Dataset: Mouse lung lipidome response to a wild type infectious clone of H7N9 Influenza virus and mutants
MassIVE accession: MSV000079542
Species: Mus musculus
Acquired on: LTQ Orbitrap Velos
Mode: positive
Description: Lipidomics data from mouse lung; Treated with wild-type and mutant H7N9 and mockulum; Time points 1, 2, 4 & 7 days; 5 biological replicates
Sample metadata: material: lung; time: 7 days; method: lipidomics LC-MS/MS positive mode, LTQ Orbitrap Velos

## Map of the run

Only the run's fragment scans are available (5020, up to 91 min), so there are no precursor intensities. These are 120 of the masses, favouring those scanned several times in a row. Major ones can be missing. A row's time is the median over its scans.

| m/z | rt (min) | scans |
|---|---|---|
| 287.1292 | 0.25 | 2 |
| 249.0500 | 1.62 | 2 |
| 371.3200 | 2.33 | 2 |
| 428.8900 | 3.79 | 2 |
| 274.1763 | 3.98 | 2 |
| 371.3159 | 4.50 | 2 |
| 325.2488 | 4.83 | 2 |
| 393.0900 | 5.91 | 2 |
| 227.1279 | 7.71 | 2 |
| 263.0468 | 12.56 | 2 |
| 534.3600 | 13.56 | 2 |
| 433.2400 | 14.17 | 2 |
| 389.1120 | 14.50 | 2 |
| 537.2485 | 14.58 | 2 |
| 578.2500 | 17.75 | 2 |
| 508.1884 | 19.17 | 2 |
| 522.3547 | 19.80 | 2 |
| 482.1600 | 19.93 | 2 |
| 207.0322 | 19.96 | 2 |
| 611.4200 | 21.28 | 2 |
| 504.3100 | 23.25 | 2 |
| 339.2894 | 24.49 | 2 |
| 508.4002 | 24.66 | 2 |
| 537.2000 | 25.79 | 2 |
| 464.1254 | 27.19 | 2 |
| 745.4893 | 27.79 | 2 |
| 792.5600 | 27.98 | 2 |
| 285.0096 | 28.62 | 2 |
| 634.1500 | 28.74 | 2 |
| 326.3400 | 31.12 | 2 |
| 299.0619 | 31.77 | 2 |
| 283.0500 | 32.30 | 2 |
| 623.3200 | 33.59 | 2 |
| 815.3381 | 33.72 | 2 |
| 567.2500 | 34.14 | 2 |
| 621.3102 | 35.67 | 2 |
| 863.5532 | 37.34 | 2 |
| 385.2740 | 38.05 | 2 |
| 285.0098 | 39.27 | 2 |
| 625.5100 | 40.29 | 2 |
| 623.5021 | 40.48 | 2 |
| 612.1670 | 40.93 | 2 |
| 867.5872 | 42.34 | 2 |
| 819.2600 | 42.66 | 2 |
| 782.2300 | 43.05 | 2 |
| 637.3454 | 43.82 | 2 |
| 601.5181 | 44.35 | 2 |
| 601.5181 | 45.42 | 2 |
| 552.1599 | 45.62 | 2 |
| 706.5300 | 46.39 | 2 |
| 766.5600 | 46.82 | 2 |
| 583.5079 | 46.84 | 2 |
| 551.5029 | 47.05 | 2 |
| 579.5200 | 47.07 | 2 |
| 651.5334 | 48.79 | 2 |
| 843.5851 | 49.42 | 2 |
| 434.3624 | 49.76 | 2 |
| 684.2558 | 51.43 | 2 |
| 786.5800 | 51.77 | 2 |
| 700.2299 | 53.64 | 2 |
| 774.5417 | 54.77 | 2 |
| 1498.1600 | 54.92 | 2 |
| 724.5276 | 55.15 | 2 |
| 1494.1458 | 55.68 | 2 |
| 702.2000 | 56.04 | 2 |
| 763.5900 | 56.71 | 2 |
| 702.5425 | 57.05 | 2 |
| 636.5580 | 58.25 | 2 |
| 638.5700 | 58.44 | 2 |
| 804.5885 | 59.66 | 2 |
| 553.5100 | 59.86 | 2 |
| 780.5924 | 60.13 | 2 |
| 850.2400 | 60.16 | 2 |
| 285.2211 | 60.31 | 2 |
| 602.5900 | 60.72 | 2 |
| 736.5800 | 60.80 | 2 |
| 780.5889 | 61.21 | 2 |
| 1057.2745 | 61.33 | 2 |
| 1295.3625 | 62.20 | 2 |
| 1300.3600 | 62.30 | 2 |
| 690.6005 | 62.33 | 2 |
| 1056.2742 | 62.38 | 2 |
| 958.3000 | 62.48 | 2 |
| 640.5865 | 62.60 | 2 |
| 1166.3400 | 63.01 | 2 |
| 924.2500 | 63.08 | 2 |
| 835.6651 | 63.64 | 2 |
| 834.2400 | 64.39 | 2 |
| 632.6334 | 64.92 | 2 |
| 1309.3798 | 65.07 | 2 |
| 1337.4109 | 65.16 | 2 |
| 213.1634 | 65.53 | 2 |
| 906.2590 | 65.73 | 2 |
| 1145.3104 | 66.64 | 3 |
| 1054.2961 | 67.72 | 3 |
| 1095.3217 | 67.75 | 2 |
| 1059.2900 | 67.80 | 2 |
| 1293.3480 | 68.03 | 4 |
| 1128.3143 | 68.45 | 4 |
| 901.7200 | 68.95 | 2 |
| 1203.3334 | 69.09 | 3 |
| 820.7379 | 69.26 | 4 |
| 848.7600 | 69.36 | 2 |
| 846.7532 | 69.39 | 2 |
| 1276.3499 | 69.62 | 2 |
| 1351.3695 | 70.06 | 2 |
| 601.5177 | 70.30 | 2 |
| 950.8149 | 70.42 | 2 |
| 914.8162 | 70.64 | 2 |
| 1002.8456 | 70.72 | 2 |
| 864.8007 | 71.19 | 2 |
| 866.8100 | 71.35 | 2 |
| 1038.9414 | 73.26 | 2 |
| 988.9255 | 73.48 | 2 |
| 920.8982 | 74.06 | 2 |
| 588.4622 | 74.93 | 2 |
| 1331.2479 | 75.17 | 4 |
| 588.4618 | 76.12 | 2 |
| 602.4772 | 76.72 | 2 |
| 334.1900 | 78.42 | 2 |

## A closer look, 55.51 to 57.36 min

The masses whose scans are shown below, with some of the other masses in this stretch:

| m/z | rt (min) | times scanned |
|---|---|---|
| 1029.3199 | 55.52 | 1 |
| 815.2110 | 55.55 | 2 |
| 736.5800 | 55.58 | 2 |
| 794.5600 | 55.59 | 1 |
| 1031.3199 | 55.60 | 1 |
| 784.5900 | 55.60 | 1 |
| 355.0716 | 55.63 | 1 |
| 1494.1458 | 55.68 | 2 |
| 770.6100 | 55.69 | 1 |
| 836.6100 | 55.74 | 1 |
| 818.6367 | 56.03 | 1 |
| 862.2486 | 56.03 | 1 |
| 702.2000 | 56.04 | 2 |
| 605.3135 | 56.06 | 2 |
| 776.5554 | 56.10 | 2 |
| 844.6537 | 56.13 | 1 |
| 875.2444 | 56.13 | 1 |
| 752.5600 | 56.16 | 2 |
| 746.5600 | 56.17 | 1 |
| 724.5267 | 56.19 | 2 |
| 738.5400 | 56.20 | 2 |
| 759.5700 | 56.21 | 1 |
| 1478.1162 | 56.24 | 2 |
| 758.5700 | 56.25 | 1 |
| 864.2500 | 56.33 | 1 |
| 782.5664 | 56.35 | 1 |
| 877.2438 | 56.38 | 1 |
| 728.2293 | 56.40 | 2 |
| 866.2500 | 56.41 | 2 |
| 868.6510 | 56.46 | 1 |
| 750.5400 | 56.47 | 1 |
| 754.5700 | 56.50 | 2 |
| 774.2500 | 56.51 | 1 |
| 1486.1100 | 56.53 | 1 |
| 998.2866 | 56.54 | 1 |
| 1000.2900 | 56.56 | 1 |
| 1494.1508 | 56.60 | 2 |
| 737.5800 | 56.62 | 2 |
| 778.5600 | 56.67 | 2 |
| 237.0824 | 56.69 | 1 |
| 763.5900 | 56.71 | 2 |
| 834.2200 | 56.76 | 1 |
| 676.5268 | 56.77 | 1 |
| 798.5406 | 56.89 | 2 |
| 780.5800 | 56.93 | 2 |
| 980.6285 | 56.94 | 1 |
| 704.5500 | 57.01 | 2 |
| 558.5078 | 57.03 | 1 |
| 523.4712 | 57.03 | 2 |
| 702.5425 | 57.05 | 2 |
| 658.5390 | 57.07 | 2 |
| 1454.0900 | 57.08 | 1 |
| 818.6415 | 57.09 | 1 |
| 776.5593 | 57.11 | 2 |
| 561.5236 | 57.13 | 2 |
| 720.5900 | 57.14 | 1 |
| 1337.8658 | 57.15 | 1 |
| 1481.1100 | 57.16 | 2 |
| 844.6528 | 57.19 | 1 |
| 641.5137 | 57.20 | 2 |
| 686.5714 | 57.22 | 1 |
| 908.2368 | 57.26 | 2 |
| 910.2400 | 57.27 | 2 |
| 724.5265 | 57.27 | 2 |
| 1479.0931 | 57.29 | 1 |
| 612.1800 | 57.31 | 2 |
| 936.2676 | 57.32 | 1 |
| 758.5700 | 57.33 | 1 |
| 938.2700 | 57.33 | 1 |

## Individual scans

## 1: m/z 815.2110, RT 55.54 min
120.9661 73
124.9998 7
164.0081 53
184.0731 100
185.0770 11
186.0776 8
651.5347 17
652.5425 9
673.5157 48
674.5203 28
No confident formula. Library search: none.

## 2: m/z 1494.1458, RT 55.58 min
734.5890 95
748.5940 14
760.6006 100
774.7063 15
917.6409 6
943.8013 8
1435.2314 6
Tentative composition C80H164N2NaO16P2+. This ion alone may not settle the call. Much of the strong signal is not assigned to this ion.

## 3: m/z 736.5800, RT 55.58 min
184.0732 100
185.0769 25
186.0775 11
A weak lead: PC O-32:0;O, C40H82NO8P, [M+H]+.
Peak formulas, by exact mass:
- 184.0732: C5H15NO4P+

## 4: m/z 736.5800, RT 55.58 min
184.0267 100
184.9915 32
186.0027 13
Tentative composition C40H83NO8P+. A better scan would help confirm this.

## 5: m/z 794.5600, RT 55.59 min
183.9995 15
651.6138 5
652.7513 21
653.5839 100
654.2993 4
Ion formula C45H79NO8P+; adduct and structure open. What was isolated is the M+2 isotope of that ion.

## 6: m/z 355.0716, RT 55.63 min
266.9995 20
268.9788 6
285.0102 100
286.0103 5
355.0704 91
Likely siloxane background ion.

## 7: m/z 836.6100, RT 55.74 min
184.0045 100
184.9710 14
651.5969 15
Tentative composition C44H86NO13+. A better scan would help confirm this.

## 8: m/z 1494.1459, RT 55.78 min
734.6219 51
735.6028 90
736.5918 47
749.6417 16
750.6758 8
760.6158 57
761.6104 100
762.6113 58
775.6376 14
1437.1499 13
Tentative composition C80H164N2NaO16P2+. This ion alone may not settle the call. Much of the strong signal is not assigned to this ion.

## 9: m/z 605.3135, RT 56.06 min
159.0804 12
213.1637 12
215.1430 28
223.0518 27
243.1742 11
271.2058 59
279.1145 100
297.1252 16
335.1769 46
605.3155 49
Putatively Bis (2,4-di-tert-butylphenyl) pentaerythritol diphosphite (C33H50O6P2, [M+H]+): CC(C)(C)c1ccc(OP2OCC3(CO2)COP(Oc2ccc(C(C)(C)C)cc2C(C)(C)C)OC3)c(C(C)(C)C)c1.
Peak formulas, by exact mass:
- 159.0804: C11H11O+
- 213.1637: C16H21+
- 215.1430: C15H19O+
- 223.0518: C11H12O3P+
- 243.1742: C17H23O+
- 271.2058: C19H27O+
- 279.1145: C15H20O3P+
- 335.1769: C19H28O3P+
- 605.3155: C33H51O6P2+ precursor

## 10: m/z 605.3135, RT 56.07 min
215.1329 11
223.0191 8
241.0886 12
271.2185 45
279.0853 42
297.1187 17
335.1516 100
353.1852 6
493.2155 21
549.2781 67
Ion formula C33H51O6P2+; adduct and structure open. A better scan would help confirm this.

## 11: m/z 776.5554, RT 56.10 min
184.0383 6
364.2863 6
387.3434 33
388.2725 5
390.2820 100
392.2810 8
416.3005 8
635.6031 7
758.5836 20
Tentative composition C45H79NO7P+. A better scan would help confirm this.

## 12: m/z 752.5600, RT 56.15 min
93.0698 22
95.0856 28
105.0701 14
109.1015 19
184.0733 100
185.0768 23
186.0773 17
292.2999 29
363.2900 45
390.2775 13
Tentative composition C43H79NO7P+.
Peak formulas, by exact mass:
- 93.0698: C7H9+
- 95.0856: C7H11+
- 105.0701: C8H9+
- 109.1015: C8H13+
- 184.0733: C5H15NO4P+
- 292.2999: C20H38N+
- 363.2900: C23H39O3+
- 390.2775: C20H41NO4P+

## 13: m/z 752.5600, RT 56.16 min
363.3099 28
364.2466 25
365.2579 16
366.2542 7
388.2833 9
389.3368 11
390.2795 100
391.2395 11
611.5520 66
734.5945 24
Tentative composition C43H79NO7P+. Likely class: Glycerophospholipids. A better scan would help confirm this.
Peak formulas, by exact mass:
- 365.2579: C21H35NO4+•
- 388.2833: C24H38NO3+
- 390.2795: C27H36NO+
- 391.2395: C23H36O3P+
- 611.5520: C38H76O3P+

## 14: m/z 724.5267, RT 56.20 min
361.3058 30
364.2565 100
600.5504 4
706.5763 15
Ion formula C41H75NO7P+; adduct and structure open. A better scan would help confirm this. Much of the strong signal is not assigned to this ion.

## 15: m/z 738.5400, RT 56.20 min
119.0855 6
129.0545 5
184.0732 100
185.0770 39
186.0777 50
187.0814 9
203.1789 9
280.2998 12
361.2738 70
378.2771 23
[M+H]+ of PC O-34:5, C42H76NO7P (rule-based lipid annotation).
Peak formulas, by exact mass:
- 119.0855: C9H11+
- 129.0545: C6H9O3+
- 184.0732: C5H15NO4P+
- 203.1789: C15H23+
- 280.2998: C19H38N+
- 361.2738: C23H37O3+
- 378.2771: C19H41NO4P+

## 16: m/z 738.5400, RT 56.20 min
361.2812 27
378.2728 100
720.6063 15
Tentative composition C42H77NO7P+. A better scan would help confirm this.

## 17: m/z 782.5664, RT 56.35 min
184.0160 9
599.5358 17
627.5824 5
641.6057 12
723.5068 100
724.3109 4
Ion formula C42H82NNaO8P+; adduct and structure open. A better scan would help confirm this. Much of the strong signal is not assigned to this ion.

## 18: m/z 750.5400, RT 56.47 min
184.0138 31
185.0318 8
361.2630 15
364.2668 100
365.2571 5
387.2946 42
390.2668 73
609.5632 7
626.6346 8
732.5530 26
Ion formula C43H77NO7P+; adduct and structure open.

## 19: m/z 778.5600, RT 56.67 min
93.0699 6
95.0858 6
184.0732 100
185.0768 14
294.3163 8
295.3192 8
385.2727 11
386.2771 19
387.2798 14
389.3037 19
By mass alone: 95.0858 C7H11+, 93.0699 C7H9+. No confident formula. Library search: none.

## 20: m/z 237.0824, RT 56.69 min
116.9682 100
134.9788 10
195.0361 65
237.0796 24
Likely inorganic or metal-containing ion.

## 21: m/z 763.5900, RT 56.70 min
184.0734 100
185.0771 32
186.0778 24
Tentative composition C41H84N2O8P+.
Peak formulas, by exact mass:
- 184.0734: C5H15NO4P+

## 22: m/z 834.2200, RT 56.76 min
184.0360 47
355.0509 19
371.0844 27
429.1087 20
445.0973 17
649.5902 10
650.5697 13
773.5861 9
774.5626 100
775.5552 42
Likely siloxane background ion. A better scan would help confirm this.

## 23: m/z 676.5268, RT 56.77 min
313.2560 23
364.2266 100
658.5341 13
Ion formula C37H75NO7P+; adduct and structure open. A better scan would help confirm this.

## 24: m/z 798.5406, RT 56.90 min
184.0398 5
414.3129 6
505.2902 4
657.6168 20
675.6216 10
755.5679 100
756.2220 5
Ion formula C45H78NNaO7P+; adduct and structure open. A better scan would help confirm this.

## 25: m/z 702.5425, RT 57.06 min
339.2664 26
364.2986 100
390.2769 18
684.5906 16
Likely formula C39H76NO7P ([M+H]+, ion C39H77NO7P+). A better scan would help confirm this.
Peak formulas, by exact mass:
- 339.2664: C17H40O4P+
- 390.2769: C20H41NO4P+

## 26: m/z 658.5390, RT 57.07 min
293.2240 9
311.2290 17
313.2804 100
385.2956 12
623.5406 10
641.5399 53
Ion formula C41H72NO5+; adduct and structure open. Much of the strong signal is not assigned to this ion.

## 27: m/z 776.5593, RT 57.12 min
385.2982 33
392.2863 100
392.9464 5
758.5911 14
Tentative composition C43H80NNaO7P+. This ion alone may not settle the call.

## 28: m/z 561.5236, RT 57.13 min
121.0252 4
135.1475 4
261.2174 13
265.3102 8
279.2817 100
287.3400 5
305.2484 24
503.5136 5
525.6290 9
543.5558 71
Tentative composition C37H69O3+. A better scan would help confirm this. Much of the strong signal is not assigned to this ion.

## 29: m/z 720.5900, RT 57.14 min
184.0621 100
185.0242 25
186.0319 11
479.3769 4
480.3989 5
Tentative composition C40H83NO7P+. This ion alone may not settle the call.

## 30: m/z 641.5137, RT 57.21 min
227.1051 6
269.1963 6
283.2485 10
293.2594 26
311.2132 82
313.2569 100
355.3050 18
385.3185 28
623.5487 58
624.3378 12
Ion formula C41H69O5+; adduct and structure open. A better scan would help confirm this. Much of the strong signal is not assigned to this ion.

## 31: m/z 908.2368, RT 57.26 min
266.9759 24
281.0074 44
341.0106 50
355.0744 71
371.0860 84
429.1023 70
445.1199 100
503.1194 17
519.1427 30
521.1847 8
Likely siloxane background ion. A better scan would help confirm this.

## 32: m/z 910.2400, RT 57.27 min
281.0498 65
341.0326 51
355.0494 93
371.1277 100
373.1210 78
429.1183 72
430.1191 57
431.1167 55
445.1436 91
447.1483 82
Likely siloxane background ion. A better scan would help confirm this.

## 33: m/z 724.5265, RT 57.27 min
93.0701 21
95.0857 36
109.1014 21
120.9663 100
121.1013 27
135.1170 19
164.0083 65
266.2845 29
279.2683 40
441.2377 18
Ion formula C39H76NNaO7P+; adduct and structure open. Likely class: Glycerophospholipids.
Peak formulas, by exact mass:
- 93.0701: C7H9+
- 95.0857: C7H11+
- 109.1014: C8H13+
- 121.1013: C9H13+
- 135.1170: C10H15+
- 164.0083: C2H8NNaO4P+
- 266.2845: C18H36N+
- 279.2683: C19H35O+
- 441.2377: C21H39NaO6P+

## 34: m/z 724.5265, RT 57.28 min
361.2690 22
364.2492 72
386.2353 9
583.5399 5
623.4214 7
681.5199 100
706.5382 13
A weak lead: PE O-34:2, C39H76NO7P, [M+Na]+. This ion alone may not settle the call.
Peak formulas, by exact mass:
- 364.2492: C21H34NO4+
- 681.5199: C38H75NaO6P+

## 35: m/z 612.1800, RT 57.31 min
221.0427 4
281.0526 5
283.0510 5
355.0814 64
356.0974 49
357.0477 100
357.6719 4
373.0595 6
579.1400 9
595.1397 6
Likely siloxane background ion. A better scan would help confirm this.

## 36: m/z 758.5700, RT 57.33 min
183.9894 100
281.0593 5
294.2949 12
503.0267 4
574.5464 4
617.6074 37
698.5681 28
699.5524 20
Tentative composition C42H81NO8P+. A better scan would help confirm this.

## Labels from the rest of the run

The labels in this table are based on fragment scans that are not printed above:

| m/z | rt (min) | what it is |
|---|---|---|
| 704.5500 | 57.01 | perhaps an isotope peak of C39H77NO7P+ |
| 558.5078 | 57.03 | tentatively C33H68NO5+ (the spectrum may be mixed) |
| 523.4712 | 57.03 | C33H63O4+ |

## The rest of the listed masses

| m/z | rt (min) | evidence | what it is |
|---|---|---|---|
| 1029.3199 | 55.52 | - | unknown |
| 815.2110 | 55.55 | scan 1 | unknown |
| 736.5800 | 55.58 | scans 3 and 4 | tentatively PC O-32:0;O, C40H82NO8P [M+H]+ |
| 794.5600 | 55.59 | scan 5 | perhaps an isotope peak of C45H79NO8P+ |
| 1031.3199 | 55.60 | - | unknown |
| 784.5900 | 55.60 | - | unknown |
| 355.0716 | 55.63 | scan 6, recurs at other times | probably a siloxane background ion (perhaps background, or a peak's tail) |
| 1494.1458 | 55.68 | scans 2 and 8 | tentatively C80H164N2NaO16P2+ (the spectrum may be mixed) |
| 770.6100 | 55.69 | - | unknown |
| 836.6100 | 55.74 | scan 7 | tentatively C44H86NO13+ |
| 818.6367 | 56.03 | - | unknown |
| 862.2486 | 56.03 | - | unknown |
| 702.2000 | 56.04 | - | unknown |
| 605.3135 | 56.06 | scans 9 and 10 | putatively Bis (2,4-di-tert-butylphenyl) pentaerythritol diphosphite, C33H50O6P2 [M+H]+, usually a lab contaminant |
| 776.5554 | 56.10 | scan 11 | tentatively C45H79NO7P+ |
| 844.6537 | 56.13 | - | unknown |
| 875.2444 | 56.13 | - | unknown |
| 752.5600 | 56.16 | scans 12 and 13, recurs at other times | tentatively C43H79NO7P+ (perhaps background, or a peak's tail) |
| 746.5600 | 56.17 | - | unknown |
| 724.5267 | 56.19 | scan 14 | probably C41H75NO7P+ (the spectrum may be mixed) |
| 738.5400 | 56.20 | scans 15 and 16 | PC O-34:5, C42H76NO7P [M+H]+ |
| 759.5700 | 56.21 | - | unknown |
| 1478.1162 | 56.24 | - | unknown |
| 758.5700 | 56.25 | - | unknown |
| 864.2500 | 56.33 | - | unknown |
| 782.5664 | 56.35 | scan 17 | probably C42H82NNaO8P+ (the spectrum may be mixed) |
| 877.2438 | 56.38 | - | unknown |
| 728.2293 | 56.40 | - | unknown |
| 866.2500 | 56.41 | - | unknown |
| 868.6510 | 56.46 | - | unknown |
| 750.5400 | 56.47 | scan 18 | probably C43H77NO7P+ |
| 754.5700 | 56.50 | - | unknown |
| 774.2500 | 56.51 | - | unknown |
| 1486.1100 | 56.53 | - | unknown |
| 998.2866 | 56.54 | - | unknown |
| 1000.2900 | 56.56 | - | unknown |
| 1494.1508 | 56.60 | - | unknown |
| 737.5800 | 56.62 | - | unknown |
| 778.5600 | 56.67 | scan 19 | unknown |
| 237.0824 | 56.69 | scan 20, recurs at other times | probably an inorganic or metal-containing ion (perhaps background, or a peak's tail) |
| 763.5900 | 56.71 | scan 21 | tentatively C41H84N2O8P+ |
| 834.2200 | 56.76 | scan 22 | probably a siloxane background ion |
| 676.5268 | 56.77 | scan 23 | probably C37H75NO7P+ |
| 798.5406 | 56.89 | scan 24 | probably C45H78NNaO7P+ |
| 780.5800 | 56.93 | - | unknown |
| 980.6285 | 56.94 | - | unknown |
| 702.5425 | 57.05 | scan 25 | probably C39H76NO7P [M+H]+ |
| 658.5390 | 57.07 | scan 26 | probably C41H72NO5+ (the spectrum may be mixed) |
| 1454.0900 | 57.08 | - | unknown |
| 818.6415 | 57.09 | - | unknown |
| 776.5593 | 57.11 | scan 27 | tentatively C43H80NNaO7P+ |
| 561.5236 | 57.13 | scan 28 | tentatively C37H69O3+ (the spectrum may be mixed) |
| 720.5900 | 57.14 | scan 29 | tentatively C40H83NO7P+ |
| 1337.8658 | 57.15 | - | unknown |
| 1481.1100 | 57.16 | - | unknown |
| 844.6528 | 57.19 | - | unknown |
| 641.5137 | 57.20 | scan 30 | probably C41H69O5+ (the spectrum may be mixed) |
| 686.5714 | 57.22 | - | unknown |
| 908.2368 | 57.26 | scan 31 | probably a siloxane background ion |
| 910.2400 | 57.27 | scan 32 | probably a siloxane background ion |
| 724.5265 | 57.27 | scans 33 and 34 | tentatively PE O-34:2, C39H76NO7P [M+Na]+ |
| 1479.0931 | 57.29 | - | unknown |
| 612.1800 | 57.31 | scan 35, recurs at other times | probably a siloxane background ion (perhaps background, or a peak's tail) |
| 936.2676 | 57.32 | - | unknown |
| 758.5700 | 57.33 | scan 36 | tentatively C42H81NO8P+ |
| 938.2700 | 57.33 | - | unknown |